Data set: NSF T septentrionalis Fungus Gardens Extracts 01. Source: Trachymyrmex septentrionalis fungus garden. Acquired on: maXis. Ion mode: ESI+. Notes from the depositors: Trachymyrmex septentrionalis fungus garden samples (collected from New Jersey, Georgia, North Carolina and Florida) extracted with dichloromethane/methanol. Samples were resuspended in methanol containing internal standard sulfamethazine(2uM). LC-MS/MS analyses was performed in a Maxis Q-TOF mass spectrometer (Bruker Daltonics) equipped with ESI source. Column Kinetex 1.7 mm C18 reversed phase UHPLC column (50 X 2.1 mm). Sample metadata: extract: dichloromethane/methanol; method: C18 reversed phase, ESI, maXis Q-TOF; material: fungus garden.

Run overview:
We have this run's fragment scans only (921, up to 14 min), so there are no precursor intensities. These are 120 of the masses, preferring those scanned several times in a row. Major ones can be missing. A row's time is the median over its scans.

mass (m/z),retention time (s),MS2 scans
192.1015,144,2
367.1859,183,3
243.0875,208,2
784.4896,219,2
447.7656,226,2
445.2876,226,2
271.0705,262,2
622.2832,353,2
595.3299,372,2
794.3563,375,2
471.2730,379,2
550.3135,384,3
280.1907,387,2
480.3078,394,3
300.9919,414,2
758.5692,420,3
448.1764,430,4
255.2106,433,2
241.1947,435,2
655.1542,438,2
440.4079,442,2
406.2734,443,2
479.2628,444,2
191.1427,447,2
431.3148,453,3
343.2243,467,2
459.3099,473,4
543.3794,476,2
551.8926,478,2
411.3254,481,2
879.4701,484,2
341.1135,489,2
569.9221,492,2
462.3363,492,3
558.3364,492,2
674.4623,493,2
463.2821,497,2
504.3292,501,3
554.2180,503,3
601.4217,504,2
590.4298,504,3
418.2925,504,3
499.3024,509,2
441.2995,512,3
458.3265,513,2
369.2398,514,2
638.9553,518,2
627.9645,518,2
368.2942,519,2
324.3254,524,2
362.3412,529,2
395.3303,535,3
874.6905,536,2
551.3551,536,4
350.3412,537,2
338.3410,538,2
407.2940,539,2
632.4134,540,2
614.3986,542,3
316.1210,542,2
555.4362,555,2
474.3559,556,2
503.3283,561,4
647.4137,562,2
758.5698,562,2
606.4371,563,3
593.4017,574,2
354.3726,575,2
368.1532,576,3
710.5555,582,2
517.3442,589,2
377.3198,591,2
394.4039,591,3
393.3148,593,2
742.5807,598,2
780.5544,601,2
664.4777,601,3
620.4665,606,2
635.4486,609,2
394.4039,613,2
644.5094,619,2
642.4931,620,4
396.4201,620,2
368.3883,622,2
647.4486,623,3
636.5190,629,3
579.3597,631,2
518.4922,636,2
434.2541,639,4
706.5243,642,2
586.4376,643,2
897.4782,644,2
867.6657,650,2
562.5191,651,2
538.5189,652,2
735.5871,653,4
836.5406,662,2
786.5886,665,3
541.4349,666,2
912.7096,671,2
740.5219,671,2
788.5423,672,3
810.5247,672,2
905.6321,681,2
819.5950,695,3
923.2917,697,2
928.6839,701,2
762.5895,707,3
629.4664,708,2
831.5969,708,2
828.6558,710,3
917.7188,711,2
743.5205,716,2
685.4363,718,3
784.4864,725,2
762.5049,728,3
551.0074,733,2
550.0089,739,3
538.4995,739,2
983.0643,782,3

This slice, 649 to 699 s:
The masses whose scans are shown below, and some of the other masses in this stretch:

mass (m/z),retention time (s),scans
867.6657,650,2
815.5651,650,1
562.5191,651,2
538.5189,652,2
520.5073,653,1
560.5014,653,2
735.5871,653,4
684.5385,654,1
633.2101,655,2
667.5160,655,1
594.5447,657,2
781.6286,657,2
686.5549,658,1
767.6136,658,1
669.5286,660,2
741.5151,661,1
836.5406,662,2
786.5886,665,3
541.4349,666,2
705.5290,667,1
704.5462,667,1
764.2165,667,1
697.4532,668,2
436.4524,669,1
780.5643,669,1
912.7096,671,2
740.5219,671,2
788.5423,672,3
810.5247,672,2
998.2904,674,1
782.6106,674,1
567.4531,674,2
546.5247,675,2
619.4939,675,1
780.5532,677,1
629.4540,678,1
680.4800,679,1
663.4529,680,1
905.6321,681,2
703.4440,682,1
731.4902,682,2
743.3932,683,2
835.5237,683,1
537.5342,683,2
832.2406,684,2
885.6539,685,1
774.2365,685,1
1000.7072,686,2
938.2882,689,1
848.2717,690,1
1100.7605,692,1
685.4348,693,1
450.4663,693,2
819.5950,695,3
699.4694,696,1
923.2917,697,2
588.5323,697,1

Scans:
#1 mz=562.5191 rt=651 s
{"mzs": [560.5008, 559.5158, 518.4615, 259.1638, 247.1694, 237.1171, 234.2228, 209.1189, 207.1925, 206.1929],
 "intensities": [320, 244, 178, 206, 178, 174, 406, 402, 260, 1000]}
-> Ion formula probably C36H68NO3+. Some main peaks are unassigned, so the spectrum may be mixed.

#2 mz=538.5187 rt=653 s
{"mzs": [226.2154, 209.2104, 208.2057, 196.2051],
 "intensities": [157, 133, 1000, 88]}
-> Tentatively the lipid Cer 34:1;O2 (C34H67NO3, [M+H]+). This scan alone may not settle the call.
Assigned peaks: 196.2051 C13H26N+ | 208.2057 C14H26N+ | 226.2154 C14H28NO+

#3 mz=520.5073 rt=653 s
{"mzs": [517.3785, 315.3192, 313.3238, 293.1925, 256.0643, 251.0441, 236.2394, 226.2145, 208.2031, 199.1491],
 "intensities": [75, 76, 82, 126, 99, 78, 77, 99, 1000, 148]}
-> Ion formula probably C34H66NO2+. This ion alone may not settle the call. Some main peaks are unassigned, so the spectrum may be mixed.

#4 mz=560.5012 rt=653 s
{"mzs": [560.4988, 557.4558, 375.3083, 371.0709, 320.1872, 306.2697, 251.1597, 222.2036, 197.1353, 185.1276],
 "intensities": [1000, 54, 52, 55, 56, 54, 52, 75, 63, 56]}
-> Comes out with scan 2, and the two masses fit one molecule, C34H67NO3, as [M+H]+ there and [M+Na]+ here. So this ion is probably C34H67NNaO3+.

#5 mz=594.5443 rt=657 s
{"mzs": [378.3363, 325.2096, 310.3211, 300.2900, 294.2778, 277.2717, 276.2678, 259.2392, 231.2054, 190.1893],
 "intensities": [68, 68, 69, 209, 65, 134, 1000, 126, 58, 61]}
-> Ion formula C37H72NO4+; adduct and structure open.
Assigned peaks: 276.2678 C19H34N+ | 294.2778 C19H36NO+ | 300.2900 C18H38NO2+ | 378.3363 C24H44NO2+

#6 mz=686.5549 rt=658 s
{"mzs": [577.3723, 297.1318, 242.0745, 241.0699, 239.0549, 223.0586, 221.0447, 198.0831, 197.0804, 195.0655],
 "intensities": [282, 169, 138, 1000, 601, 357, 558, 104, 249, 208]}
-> Ion formula probably C39H76NO8+. This scan alone may not settle the call.
Assigned peaks: 195.0655 C10H11O4+ | 197.0804 C10H13O4+ | 221.0447 C11H9O5+ | 239.0549 C11H11O6+ | 241.0699 C11H13O6+ | 297.1318 C15H21O6+

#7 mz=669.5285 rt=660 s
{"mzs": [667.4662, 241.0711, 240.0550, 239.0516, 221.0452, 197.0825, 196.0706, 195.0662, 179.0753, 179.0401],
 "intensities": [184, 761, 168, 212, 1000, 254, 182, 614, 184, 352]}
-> Ion formula probably C39H73O8+. This ion alone may not settle the call.

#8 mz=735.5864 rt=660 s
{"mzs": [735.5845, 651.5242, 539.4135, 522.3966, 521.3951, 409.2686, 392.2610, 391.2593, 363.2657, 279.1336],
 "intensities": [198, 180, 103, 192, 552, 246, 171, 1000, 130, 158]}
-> Ion formula probably C43H79N2O7+.
Assigned peaks: 279.1336 C14H19N2O4+ | 391.2593 C22H35N2O4+ | 409.2686 C22H37N2O5+ | 521.3951 C30H53N2O5+ | 651.5242 C42H69NO4+• | 735.5845 precursor

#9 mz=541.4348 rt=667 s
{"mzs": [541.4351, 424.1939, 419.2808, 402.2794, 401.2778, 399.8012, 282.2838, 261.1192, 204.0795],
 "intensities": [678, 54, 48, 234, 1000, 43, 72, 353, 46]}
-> Ion formula probably C30H63NaO4P+. This scan alone may not settle the call.
Assigned peaks: 401.2778 C20H43NaO4P+ | 541.4351 precursor

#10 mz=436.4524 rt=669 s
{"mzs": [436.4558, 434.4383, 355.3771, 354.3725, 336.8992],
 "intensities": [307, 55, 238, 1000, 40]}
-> Ion formula C29H58NO+; adduct and structure open.
Assigned peaks: 354.3725 C23H48NO+ loss of C6H10 | 436.4558 precursor

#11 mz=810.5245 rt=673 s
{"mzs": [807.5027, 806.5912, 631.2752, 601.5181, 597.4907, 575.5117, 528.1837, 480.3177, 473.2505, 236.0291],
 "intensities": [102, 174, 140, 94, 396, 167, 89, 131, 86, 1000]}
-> Probably PS 36:2, C42H78NO10P, as [M+Na]+.
Assigned peaks: 236.0291 C5H12NNaO6P+

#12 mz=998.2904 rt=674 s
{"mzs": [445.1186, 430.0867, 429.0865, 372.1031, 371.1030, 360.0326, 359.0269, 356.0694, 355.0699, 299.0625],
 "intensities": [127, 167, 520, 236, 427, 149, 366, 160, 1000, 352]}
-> Reads as siloxane background ion.

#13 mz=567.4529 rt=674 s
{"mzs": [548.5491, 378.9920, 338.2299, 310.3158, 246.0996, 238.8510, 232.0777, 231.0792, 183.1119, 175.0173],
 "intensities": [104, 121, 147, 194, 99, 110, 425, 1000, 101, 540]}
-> Ion formula probably C36H64KO2+. This ion alone may not settle the call.

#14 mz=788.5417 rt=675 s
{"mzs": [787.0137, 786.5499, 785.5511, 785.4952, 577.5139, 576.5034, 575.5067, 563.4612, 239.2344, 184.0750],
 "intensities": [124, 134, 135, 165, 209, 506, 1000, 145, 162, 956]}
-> Elutes with scan 11, and the two masses fit one molecule, C42H78NO10P, as [M+Na]+ there and [M+H]+ here. Probably PS 36:2, C42H78NO10P, as [M+H]+.
Assigned peaks: 184.0750 C12H10NO+ | 575.5067 C40H65NO+•

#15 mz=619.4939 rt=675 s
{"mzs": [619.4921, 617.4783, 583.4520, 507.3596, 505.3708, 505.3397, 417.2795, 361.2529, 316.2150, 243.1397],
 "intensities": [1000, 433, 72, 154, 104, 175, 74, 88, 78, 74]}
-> Ion formula probably C38H67O6+. This scan alone may not settle the call.

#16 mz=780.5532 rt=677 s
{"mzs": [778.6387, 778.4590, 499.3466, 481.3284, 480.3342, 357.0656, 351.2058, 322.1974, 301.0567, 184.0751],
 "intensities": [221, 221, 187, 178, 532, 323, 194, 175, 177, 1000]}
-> Probably PC 36:5, C44H78NO8P, as [M+H]+.

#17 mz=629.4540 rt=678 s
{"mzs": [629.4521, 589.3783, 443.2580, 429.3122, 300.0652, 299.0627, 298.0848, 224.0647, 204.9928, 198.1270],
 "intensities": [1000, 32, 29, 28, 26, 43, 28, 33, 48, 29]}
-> Ion formula probably C40H62NaO4+. This ion alone may not settle the call.

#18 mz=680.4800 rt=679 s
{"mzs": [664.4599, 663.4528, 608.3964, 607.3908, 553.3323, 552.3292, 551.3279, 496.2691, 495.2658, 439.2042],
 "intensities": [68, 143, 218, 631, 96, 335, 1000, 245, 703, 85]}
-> Likely Tris(2,4-di-tert-butylphenyl)phosphate, CC(C)(C)c1ccc(OP(=O)(Oc2ccc(C(C)(C)C)cc2C(C)(C)C)Oc2ccc(C(C)(C)C)cc2C(C)(C)C)c(C(C)(C)C)c1 (C42H63O4P, [M+NH4]+). Class: Organic phosphoric acids and derivatives.
Assigned peaks: 439.2042 C26H32O4P+ | 495.2658 C30H40O4P+ | 551.3279 C34H48O4P+ | 607.3908 C38H56O4P+ loss of C4H11N | 663.4528 C42H64O4P+ loss of NH3
Chance of each structure for C42H63O4P [M+NH4]+: Tris(2,4-di-tert-butylphenyl)phosphate, CC(C)(C)c1ccc(OP(=O)(Oc2ccc(C(C)(C)C)cc2C(C)(C)C)Oc2ccc(C(C)(C)C)cc2C(C)(C)C)c(C(C)(C)C)c1, p=0.80 | not listed, p=0.20

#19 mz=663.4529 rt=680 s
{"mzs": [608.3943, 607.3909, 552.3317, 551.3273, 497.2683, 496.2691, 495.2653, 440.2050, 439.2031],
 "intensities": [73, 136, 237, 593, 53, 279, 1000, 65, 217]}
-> Comes out with scan 18, and together they fit one molecule, C42H63O4P, as [M+NH4]+ there and [M+H]+ here. Tris(2,4-di-tert-butylphenyl)phosphate, C42H63O4P, [M+H]+, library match (level 2). SMILES CC(C)(C)c1ccc(OP(=O)(Oc2ccc(C(C)(C)C)cc2C(C)(C)C)Oc2ccc(C(C)(C)C)cc2C(C)(C)C)c(C(C)(C)C)c1. Compound class: Organic acids and derivatives / Organic phosphoric acids and derivatives.
Assigned peaks: 439.2031 C26H32O4P+ | 495.2653 C30H40O4P+ | 551.3273 C34H48O4P+ | 607.3909 C38H56O4P+ loss of C4H8

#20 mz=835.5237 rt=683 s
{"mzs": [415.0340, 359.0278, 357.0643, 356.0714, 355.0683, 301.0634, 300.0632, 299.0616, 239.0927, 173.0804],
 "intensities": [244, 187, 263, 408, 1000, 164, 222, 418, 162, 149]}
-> Reads as siloxane background ion. This scan alone may not settle the call.

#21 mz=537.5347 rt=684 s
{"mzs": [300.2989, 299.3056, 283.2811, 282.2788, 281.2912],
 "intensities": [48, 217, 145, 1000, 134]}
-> Tentatively N-[2-(hexadecanoylamino)ethyl]hexadecanamide, CCCCCCCCCCCCCCCC(=O)NCCNC(=O)CCCCCCCCCCCCCCC or a related isomer (C34H68N2O2, [M+H]+). Class: Fatty Acyls. This scan alone may not settle the call.
Assigned peaks: 282.2788 C18H36NO+ | 299.3056 C18H39N2O+

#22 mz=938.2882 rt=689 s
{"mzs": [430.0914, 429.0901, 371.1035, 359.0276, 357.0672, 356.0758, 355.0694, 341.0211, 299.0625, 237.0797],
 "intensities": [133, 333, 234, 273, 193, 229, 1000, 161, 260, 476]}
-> Reads as siloxane background ion.

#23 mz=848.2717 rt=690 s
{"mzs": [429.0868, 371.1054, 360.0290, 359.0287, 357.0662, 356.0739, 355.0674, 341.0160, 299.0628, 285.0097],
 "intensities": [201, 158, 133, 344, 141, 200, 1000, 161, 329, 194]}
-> Reads as siloxane background ion.

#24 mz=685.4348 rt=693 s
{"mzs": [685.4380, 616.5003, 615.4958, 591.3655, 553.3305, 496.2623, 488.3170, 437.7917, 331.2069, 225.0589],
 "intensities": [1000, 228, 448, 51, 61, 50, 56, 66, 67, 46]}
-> Ion formula C42H63NaO4P+; adduct and structure open. This ion alone may not settle the call.

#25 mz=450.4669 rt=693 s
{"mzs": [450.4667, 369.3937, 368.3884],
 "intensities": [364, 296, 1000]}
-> Likely formula C30H59NO ([M+H]+, ion C30H60NO+). Class: Fatty Acyls.
Assigned peaks: 368.3884 C24H50NO+ loss of C6H10 | 450.4667 precursor

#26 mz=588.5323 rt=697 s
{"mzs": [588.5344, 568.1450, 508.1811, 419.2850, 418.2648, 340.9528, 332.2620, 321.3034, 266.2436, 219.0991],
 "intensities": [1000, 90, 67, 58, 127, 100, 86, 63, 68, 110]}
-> Ion formula probably C36H71NNaO3+. This ion alone may not settle the call.

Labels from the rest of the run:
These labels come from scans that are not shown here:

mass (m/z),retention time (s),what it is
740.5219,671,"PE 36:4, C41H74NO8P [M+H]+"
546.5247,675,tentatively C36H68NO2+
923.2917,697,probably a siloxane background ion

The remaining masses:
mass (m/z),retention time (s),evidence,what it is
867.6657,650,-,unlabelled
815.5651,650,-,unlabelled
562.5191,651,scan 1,tentatively C36H68NO3+ (the spectrum may be mixed)
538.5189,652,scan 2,"tentatively Cer 34:1;O2, C34H67NO3 [M+H]+"
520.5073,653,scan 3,tentatively C34H66NO2+ (the spectrum may be mixed)
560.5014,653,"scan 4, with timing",probably [M+Na]+ of the molecule that gives 538.5189 (tentatively Cer 34:1;O2)
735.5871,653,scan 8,tentatively C43H79N2O7+
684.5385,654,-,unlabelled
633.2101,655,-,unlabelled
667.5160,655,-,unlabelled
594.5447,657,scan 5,C37H72NO4+
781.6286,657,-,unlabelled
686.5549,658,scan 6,tentatively C39H76NO8+
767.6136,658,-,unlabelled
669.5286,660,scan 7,tentatively C39H73O8+
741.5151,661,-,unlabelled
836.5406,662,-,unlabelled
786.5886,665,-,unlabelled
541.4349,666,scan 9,tentatively C30H63NaO4P+
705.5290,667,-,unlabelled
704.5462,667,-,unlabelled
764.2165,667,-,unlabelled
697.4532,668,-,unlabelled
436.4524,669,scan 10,C29H58NO+
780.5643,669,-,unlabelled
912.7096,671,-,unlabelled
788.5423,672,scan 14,"likely PS 36:2, C42H78NO10P [M+H]+"
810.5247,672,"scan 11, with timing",probably [M+Na]+ of the molecule that gives 788.5423 (likely PS 36:2)
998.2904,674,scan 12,probably a siloxane background ion
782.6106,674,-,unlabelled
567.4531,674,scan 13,tentatively C36H64KO2+
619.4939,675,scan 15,tentatively C38H67O6+
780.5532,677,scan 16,"likely PC 36:5, C44H78NO8P [M+H]+"
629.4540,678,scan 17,tentatively C40H62NaO4+
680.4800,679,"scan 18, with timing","probably [M+NH4]+ of the molecule that gives 663.4529 (putatively Tris(2,4-di-tert-butylphenyl)phosphate), usually a lab contaminant"
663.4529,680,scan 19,"putatively Tris(2,4-di-tert-butylphenyl)phosphate, C42H63O4P [M+H]+, usually a lab contaminant"
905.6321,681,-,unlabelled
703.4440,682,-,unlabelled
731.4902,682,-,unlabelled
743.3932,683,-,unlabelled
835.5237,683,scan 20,probably a siloxane background ion
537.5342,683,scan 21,"tentatively N-[2-(hexadecanoylamino)ethyl]hexadecanamide or an isomer, C34H68N2O2 [M+H]+, usually a lab contaminant"
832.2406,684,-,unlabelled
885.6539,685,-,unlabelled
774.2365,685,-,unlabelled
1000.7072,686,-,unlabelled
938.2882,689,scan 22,probably a siloxane background ion
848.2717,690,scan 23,probably a siloxane background ion
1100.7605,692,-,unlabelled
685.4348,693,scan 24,probably C42H63NaO4P+
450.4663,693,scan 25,probably C30H59NO [M+H]+
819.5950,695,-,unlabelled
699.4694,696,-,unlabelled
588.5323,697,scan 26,tentatively C36H71NNaO3+

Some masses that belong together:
- At 652 s, 2 masses probably come from one molecule, tentatively Cer 34:1;O2 (C34H67NO3): 538.5189 [M+H]+ and 560.5014 [M+Na]+.
- At 672 s, 2 masses probably come from one molecule, likely PS 36:2 (C42H78NO10P): 788.5423 [M+H]+ and 810.5247 [M+Na]+.
- At 680 s, 2 masses probably come from one molecule, putatively Tris(2,4-di-tert-butylphenyl)phosphate (C42H63O4P), usually a lab contaminant: 663.4529 [M+H]+ and 680.4800 [M+NH4]+.